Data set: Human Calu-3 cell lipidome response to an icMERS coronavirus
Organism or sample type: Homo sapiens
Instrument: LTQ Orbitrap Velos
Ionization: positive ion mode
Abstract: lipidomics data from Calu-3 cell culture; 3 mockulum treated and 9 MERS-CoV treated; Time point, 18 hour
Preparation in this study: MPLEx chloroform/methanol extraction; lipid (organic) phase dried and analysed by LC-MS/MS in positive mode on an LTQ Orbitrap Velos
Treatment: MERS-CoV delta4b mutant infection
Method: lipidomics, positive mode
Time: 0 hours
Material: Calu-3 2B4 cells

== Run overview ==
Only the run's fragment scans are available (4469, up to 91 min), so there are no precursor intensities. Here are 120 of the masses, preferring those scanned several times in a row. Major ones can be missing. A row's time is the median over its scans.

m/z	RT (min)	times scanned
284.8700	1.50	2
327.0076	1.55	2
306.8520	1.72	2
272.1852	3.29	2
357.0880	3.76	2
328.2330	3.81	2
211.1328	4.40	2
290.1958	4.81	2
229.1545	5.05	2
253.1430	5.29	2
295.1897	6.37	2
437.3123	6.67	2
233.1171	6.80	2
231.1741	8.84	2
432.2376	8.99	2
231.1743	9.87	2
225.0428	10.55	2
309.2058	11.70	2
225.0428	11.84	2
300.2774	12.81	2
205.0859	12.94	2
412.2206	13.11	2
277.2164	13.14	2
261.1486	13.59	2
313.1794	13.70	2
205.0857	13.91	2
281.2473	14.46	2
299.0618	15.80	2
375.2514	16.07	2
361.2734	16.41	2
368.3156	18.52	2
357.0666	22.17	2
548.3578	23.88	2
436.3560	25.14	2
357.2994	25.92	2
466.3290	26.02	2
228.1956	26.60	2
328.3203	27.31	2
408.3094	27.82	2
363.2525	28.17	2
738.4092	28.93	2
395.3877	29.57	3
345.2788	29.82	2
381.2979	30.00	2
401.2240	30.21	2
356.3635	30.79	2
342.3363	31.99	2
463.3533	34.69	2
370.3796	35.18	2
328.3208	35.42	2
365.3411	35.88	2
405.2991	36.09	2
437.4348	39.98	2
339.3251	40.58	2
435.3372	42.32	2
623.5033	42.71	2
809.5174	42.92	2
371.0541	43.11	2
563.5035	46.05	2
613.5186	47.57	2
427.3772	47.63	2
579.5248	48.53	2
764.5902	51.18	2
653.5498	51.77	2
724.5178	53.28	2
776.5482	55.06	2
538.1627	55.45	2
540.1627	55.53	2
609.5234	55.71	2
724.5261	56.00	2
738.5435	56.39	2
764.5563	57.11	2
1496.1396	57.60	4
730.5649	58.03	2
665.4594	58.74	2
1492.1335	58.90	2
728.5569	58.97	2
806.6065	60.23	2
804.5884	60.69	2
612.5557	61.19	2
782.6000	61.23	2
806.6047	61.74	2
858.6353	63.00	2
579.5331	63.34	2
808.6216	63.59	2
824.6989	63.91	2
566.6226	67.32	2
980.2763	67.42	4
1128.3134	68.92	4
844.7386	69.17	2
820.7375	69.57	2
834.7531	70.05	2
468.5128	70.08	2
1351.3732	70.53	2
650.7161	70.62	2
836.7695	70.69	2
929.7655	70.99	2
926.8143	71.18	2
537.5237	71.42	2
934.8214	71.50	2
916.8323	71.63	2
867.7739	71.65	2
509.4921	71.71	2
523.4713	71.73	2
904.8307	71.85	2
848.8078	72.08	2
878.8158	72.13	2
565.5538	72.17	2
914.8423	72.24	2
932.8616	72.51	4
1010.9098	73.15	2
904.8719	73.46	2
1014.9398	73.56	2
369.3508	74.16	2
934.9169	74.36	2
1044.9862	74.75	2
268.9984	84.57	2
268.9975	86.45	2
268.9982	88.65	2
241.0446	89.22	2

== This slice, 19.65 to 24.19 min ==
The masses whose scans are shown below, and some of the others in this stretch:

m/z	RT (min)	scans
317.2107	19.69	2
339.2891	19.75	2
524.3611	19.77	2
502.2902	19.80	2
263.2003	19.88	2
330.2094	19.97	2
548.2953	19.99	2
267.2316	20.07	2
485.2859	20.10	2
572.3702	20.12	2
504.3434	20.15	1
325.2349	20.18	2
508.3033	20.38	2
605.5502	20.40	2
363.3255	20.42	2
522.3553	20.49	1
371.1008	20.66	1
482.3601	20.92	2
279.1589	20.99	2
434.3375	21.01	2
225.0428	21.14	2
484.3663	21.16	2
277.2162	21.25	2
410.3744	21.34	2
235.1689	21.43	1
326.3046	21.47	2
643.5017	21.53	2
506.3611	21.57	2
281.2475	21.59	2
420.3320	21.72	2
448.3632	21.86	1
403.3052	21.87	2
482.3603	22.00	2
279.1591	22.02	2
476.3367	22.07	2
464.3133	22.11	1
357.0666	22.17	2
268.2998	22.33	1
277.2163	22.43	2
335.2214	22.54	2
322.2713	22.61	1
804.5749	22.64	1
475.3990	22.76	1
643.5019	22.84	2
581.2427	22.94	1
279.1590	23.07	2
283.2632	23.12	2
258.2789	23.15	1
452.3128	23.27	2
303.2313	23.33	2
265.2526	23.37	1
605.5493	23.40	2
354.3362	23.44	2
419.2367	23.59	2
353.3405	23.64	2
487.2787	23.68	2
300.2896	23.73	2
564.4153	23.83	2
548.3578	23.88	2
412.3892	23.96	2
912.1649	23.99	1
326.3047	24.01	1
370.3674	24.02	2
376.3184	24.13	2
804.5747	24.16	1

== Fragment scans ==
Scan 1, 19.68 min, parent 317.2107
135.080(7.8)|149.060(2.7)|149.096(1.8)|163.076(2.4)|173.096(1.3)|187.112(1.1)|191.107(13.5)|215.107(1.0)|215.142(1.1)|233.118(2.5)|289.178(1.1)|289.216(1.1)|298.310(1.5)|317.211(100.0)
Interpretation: Ion formula C20H29O3+; adduct and structure open.
Assigned peaks: 135.080: C9H11O+; 149.060: C9H9O2+; 149.096: C10H13O+; 163.076: C10H11O2+; 173.096: C12H13O+; 187.112: C13H15O+; 191.107: C12H15O2+; 215.107: C14H15O2+; 215.142: C15H19O+; 233.118: C14H17O3+ (C6H12 lost); 289.178: C18H25O3+ (C2H4 lost); 289.216: C19H29O2+ (CO lost); 317.211: precursor

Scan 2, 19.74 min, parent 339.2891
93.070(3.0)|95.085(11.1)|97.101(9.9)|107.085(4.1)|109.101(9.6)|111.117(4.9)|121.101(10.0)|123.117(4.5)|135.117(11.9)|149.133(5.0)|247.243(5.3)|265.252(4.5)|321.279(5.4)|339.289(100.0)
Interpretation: Ion formula C21H39O3+; adduct and structure open.
Assigned peaks: 93.070: C7H9+; 95.085: C7H11+; 97.101: C7H13+; 107.085: C8H11+; 109.101: C8H13+; 111.117: C8H15+; 121.101: C9H13+; 123.117: C9H15+; 135.117: C10H15+; 149.133: C11H17+; 247.243: C18H31+ (C3H8O3 lost); 265.252: C18H33O+ (C3H6O2 lost); 321.279: C21H37O2+ (H2O lost); 339.289: precursor

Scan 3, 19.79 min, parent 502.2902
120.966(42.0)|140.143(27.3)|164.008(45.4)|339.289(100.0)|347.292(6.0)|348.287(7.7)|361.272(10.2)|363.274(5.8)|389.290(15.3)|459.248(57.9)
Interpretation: Ion C23H46NNaO7P+, likely [M+Na]+ of C23H46NO7P; structure open.
Assigned peaks: 140.143: C9H18N+; 164.008: C2H8NNaO4P+; 339.289: C21H39O3+; 347.292: C21H40NaO2+; 348.287: C20H39NNaO2+; 361.272: C21H38NaO3+; 459.248: C21H41NaO7P+ (C2H5N lost)

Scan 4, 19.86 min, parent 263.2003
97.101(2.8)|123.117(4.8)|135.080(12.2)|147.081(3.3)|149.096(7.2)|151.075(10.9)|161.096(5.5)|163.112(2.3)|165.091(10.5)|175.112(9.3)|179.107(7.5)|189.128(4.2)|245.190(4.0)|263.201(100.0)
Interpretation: Ion formula C17H27O2+; adduct and structure open.
Assigned peaks: 97.101: C7H13+; 123.117: C9H15+; 135.080: C9H11O+; 147.081: C10H11O+; 149.096: C10H13O+; 151.075: C9H11O2+; 161.096: C11H13O+; 163.112: C11H15O+; 165.091: C10H13O2+ (C7H14 lost); 175.112: C12H15O+ (C5H12O lost); 179.107: C11H15O2+ (C6H12 lost); 189.128: C13H17O+ (C4H10O lost); 245.190: C17H25O+ (H2O lost); 263.201: precursor

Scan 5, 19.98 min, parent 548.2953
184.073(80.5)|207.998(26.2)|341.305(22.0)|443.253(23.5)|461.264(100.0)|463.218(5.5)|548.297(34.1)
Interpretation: [M+Na]+ of LPS 18:0, C24H48NO9P.
Assigned peaks: 207.998: C3H8NNaO6P+; 341.305: C21H41O3+; 443.253: C21H41NaO6P+; 548.297: precursor

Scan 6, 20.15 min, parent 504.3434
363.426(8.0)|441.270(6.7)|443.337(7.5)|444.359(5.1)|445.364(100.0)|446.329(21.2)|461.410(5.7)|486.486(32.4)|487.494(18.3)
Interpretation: Tentative composition C26H51NO6P+. A better scan would help confirm this.

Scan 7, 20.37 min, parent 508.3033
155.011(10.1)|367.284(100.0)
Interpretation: Ion formula C24H47NO8P+; adduct and structure open.
Assigned peaks: 155.011: C3H8O5P+; 367.284: C22H39O4+

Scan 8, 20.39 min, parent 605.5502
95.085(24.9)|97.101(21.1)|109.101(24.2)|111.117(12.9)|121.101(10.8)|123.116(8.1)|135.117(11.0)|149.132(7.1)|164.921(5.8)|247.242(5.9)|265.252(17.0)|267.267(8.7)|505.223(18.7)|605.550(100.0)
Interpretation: Ion C39H73O4+, likely [M+H-H2O]+ of C39H74O5; structure open.
Assigned peaks: 95.085: C7H11+; 97.101: C7H13+; 109.101: C8H13+; 111.117: C8H15+; 121.101: C9H13+; 123.116: C9H15+; 135.117: C10H15+; 149.132: C11H17+; 247.242: C18H31+; 265.252: C18H33O+; 267.267: C18H35O+; 605.550: precursor

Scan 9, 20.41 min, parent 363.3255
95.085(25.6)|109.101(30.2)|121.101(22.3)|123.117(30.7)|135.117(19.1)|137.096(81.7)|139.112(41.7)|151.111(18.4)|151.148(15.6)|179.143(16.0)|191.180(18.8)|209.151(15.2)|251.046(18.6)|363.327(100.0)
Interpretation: Tentative composition C24H43O2+.
Assigned peaks: 95.085: C7H11+; 109.101: C8H13+; 121.101: C9H13+; 123.117: C9H15+; 135.117: C10H15+; 137.096: C9H13O+; 139.112: C9H15O+; 151.111: C10H15O+; 151.148: C11H19+; 179.143: C12H19O+; 191.180: C14H23+; 363.327: precursor

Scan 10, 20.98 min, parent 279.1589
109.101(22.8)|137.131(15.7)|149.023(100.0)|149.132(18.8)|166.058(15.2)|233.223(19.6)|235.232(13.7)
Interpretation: Ion C16H23O4+, likely [M+H]+ of C16H22O4; structure open.
Assigned peaks: 109.101: C8H13+; 137.131: C10H17+; 149.023: C8H5O3+; 149.132: C11H17+
Ranked candidates for C16H22O4 [M+H]+: Dibutyl phthalate, CCCCOC(=O)c1ccccc1C(=O)OCCCC: 0.30; not listed: 0.70

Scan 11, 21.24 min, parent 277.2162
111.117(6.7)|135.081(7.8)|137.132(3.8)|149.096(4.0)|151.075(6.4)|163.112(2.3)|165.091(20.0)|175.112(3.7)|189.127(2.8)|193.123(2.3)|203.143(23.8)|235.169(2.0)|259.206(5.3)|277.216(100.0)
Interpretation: Ion formula C18H29O2+; adduct and structure open.
Assigned peaks: 111.117: C8H15+; 135.081: C9H11O+; 137.132: C10H17+; 149.096: C10H13O+; 151.075: C9H11O2+; 163.112: C11H15O+; 165.091: C10H13O2+; 175.112: C12H15O+; 189.127: C13H17O+ (C5H12O lost); 193.123: C12H17O2+ (C6H12 lost); 203.143: C14H19O+ (C4H10O lost); 235.169: C15H23O2+ (C3H6 lost); 259.206: C18H27O+ (H2O lost); 277.216: precursor

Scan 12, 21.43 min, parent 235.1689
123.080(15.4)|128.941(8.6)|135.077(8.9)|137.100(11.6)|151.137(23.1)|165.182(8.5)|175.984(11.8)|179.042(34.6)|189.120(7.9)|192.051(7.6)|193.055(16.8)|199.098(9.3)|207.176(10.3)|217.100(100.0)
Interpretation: Tentative composition C15H23O2+. Much of the strong signal is not assigned to this ion.

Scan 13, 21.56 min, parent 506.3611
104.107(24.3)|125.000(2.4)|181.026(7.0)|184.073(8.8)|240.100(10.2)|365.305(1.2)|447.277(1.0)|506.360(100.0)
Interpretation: [M+H]+ of LPC O-18:2, C26H52NO6P.
Assigned peaks: 104.107: C5H14NO+; 125.000: C2H6O4P+; 181.026: C5H10O5P+; 184.073: C5H15NO4P+; 240.100: C8H19NO5P+; 365.305: C23H41O3+; 506.360: precursor

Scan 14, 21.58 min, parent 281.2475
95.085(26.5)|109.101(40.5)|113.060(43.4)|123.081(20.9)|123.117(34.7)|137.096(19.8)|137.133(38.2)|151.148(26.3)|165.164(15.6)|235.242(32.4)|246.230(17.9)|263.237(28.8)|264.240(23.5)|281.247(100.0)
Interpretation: Ion formula C18H33O2+; adduct and structure open.
Assigned peaks: 95.085: C7H11+; 109.101: C8H13+; 113.060: C6H9O2+; 123.081: C8H11O+; 123.117: C9H15+; 137.096: C9H13O+; 137.133: C10H17+; 151.148: C11H19+; 165.164: C12H21+; 235.242: C17H31+ (CH2O2 lost); 263.237: C18H31O+ (H2O lost); 281.247: precursor

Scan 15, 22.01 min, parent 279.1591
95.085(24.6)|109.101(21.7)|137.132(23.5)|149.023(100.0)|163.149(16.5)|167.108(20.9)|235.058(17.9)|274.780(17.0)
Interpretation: Ion C16H23O4+, likely [M+H]+ of C16H22O4; structure open.
Assigned peaks: 95.085: C7H11+; 109.101: C8H13+; 137.132: C10H17+; 149.023: C8H5O3+
Ranked candidates for C16H22O4 [M+H]+: Dibutyl phthalate, CCCCOC(=O)c1ccccc1C(=O)OCCCC: 0.30; not listed: 0.70

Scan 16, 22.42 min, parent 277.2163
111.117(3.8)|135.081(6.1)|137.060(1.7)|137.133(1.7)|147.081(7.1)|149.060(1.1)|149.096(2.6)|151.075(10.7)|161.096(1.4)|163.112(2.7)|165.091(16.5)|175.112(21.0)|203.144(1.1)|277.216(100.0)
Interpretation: Ion formula C18H29O2+; adduct and structure open.
Assigned peaks: 111.117: C8H15+; 135.081: C9H11O+; 137.060: C8H9O2+; 137.133: C10H17+; 147.081: C10H11O+; 149.060: C9H9O2+; 149.096: C10H13O+; 151.075: C9H11O2+; 161.096: C11H13O+; 163.112: C11H15O+; 165.091: C10H13O2+; 175.112: C12H15O+; 203.144: C14H19O+ (C4H10O lost); 277.216: precursor

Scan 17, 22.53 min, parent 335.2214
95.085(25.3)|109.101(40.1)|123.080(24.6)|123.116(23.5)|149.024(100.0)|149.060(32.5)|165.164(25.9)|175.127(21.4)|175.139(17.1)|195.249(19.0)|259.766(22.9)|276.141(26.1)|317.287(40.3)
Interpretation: Ion formula C20H31O4+; adduct and structure open.
Assigned peaks: 95.085: C7H11+; 109.101: C8H13+; 123.080: C8H11O+; 123.116: C9H15+; 149.024: C8H5O3+; 149.060: C9H9O2+; 165.164: C12H21+

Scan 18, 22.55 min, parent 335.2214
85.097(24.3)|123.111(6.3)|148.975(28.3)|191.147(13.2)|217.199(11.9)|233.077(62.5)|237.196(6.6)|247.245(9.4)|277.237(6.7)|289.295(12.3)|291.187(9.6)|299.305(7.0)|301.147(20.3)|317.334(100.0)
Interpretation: Tentative composition C20H31O4+. Much of the strong signal is not assigned to this ion.

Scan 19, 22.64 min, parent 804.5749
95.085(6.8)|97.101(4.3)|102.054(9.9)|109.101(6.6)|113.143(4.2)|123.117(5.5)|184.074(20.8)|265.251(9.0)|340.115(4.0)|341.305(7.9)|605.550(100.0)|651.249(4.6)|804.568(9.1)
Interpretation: Ion C43H83NO10P+, likely [M+H]+ of C43H82NO10P; structure open.
Assigned peaks: 95.085: C7H11+; 97.101: C7H13+; 102.054: C4H8NO2+; 109.101: C8H13+; 123.117: C9H15+; 184.074: C5H15NO4P+; 340.115: C12H23NO8P+; 341.305: C21H41O3+; 605.550: C39H73O4+; 804.568: precursor

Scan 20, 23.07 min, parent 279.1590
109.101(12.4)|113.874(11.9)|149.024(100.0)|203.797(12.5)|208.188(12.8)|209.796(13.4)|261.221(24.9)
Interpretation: Ion C16H23O4+, likely [M+H]+ of C16H22O4; structure open. Class: Benzene and substituted derivatives.
Assigned peaks: 109.101: C8H13+; 149.024: C8H5O3+
Ranked candidates for C16H22O4 [M+H]+: Dibutyl phthalate, CCCCOC(=O)c1ccccc1C(=O)OCCCC: 0.31; Diisobutyl phthalate, CC(C)COC(=O)c1ccccc1C(=O)OCC(C)C: 0.05; Octyl hydrogen phthalate, CCCCCCCCOC(=O)c1ccccc1C(=O)O: 0.04; 2-Methyl butyl propyl phthalate, CCCOC(=O)c1ccccc1C(=O)OCC(C)CC: 0.03; not listed: 0.57

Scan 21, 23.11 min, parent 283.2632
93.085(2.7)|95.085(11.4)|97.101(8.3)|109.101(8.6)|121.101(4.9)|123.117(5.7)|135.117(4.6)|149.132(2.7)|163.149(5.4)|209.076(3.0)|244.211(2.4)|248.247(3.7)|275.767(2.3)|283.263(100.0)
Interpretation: Ion formula C18H35O2+; adduct and structure open.
Assigned peaks: 95.085: C7H11+; 97.101: C7H13+; 109.101: C8H13+; 121.101: C9H13+; 123.117: C9H15+; 135.117: C10H15+; 149.132: C11H17+; 283.263: precursor
Ranked candidates for C18H34O2 [M+H]+: 11E-Hexadecenyl acetate, CCCCC=CCCCCCCCCCCOC(C)=O: 0.10; 9E-hexadecenyl acetate, CCCCCCC=CCCCCCCCCOC(C)=O: 0.07; 10Z-Hexadecenyl acetate, CCCCCC=CCCCCCCCCCOC(C)=O: 0.06; not listed: 0.77

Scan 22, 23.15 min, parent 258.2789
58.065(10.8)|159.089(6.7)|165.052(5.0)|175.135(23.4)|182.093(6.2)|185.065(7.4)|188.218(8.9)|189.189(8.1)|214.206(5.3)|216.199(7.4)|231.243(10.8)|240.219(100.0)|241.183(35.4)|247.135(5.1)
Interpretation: Tentative composition C16H36NO+. Much of the strong signal is not assigned to this ion.

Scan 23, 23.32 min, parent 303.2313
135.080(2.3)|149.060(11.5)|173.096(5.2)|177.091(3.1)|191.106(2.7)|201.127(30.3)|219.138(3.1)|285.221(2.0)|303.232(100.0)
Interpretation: Ion formula C20H31O2+; adduct and structure open.
Assigned peaks: 135.080: C9H11O+; 149.060: C9H9O2+; 173.096: C12H13O+; 177.091: C11H13O2+; 191.106: C12H15O2+; 201.127: C14H17O+; 219.138: C14H19O2+ (C6H12 lost); 285.221: C20H29O+ (H2O lost); 303.232: precursor

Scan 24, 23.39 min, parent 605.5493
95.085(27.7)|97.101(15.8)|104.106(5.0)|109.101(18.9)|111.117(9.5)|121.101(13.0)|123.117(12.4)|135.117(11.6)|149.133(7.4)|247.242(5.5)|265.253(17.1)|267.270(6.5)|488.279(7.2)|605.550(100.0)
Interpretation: Ion C39H73O4+, likely [M+H-H2O]+ of C39H74O5; structure open. Class: Glycerolipids.
Assigned peaks: 95.085: C7H11+; 97.101: C7H13+; 109.101: C8H13+; 111.117: C8H15+; 121.101: C9H13+; 123.117: C9H15+; 135.117: C10H15+; 149.133: C11H17+; 247.242: C18H31+; 265.253: C18H33O+; 605.550: precursor

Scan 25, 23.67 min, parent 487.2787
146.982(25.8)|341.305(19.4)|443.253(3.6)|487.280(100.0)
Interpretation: Ion C23H45NaO7P+, likely [M+Na]+ of C23H45O7P; structure open.
Assigned peaks: 146.982: C2H5NaO4P+; 341.305: C21H41O3+; 443.253: C21H41NaO6P+ (C2H4O lost); 487.280: precursor
Ranked candidates for C23H45O7P [M+Na]+: CCCCCCCCCCCCCCCCCC(=O)OCC(O)COP1(=O)OCCO1 (in silico): 0.19; not listed: 0.81

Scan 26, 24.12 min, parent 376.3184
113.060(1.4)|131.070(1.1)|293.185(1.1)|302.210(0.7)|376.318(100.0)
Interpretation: Ion formula C22H43NNaO2+; adduct and structure open. Another ion of the same compound would help confirm this.
Assigned peaks: 113.060: C6H9O2+; 376.318: precursor

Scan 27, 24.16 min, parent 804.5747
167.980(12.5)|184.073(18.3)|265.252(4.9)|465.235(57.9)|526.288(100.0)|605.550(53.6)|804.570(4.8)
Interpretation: Ion C43H83NO10P+, likely [M+H]+ of C43H82NO10P; structure open.
Assigned peaks: 184.073: C5H15NO4P+; 265.252: C18H33O+; 605.550: C39H73O4+; 804.570: precursor
Ranked candidates for C43H82NO10P [M+H]+: PT(18:0/18:1(9Z)), CCCCCCCCC=CCCCCCCCC(=O)OC(COC(=O)CCCCCCCCCCCCCCCCC)COP(=O)(O)OC(C)C(N)C(=O)O: 0.15; CCCCCCCCC=CCCCCCCCC(=O)OC(COC(=O)CCCCCCCCCCCCCCCCC)COP(=O)(O)OCC(NC)C(=O)O: 0.03; not listed: 0.82

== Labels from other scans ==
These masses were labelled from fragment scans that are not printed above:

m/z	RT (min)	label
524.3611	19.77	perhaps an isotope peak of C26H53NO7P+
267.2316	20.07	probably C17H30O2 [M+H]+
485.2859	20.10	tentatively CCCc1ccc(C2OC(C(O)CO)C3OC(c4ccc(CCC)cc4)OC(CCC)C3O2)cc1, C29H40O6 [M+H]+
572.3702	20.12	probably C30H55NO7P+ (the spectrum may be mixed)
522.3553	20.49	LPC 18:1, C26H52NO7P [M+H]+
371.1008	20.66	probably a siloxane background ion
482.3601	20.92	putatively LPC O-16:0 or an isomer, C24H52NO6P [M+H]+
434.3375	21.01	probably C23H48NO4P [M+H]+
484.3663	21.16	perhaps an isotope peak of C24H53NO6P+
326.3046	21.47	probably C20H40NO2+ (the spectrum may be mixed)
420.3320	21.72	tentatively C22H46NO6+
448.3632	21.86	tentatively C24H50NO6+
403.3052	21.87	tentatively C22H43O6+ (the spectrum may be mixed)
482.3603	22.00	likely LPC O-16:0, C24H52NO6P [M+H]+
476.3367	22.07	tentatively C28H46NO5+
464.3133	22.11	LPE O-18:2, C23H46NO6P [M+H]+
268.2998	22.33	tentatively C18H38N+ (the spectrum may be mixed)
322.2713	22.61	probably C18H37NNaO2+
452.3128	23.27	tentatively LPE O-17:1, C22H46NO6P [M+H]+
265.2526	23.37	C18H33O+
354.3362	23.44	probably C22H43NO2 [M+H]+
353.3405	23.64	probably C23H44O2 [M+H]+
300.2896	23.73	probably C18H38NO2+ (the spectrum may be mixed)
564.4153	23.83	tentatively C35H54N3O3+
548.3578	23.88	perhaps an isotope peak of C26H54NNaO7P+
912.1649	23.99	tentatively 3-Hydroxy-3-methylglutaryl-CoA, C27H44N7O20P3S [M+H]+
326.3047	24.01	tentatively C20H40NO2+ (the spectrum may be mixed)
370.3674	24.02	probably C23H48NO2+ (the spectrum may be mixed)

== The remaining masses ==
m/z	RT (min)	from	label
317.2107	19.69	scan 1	C20H29O3+
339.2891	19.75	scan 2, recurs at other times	C21H39O3+ (perhaps background, or a peak's tail)
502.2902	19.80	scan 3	probably C23H46NO7P [M+Na]+
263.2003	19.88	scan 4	C17H27O2+
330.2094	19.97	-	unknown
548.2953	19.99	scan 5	LPS 18:0, C24H48NO9P [M+Na]+
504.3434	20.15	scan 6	tentatively C26H51NO6P+
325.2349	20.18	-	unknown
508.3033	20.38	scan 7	C24H47NO8P+
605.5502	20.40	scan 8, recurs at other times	probably C39H74O5 [M+H-H2O]+ (perhaps background, or a peak's tail)
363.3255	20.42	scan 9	tentatively C24H43O2+
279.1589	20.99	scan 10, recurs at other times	probably C16H22O4 [M+H]+ (perhaps background, or a peak's tail)
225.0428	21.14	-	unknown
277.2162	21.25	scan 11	C18H29O2+
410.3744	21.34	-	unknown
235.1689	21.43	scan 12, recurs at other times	tentatively C15H23O2+ (the spectrum may be mixed) (perhaps background, or a peak's tail)
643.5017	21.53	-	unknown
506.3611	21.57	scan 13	LPC O-18:2, C26H52NO6P [M+H]+
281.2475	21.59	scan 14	C18H33O2+
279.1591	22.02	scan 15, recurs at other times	probably C16H22O4 [M+H]+ (perhaps background, or a peak's tail)
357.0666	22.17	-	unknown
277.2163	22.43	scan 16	C18H29O2+
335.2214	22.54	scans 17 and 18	C20H31O4+
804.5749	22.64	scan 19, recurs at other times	probably C43H82NO10P [M+H]+ (perhaps background, or a peak's tail)
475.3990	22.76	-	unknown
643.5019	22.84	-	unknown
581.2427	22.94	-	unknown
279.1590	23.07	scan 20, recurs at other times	probably C16H22O4 [M+H]+ (perhaps background, or a peak's tail)
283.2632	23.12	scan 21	C18H35O2+
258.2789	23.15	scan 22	tentatively C16H36NO+ (the spectrum may be mixed)
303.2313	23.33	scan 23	C20H31O2+
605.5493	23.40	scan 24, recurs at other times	probably C39H74O5 [M+H-H2O]+ (perhaps background, or a peak's tail)
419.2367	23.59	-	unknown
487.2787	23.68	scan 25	probably C23H45O7P [M+Na]+
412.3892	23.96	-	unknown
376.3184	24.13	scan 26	probably C22H43NNaO2+
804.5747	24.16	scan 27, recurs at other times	probably C43H82NO10P [M+H]+ (perhaps background, or a peak's tail)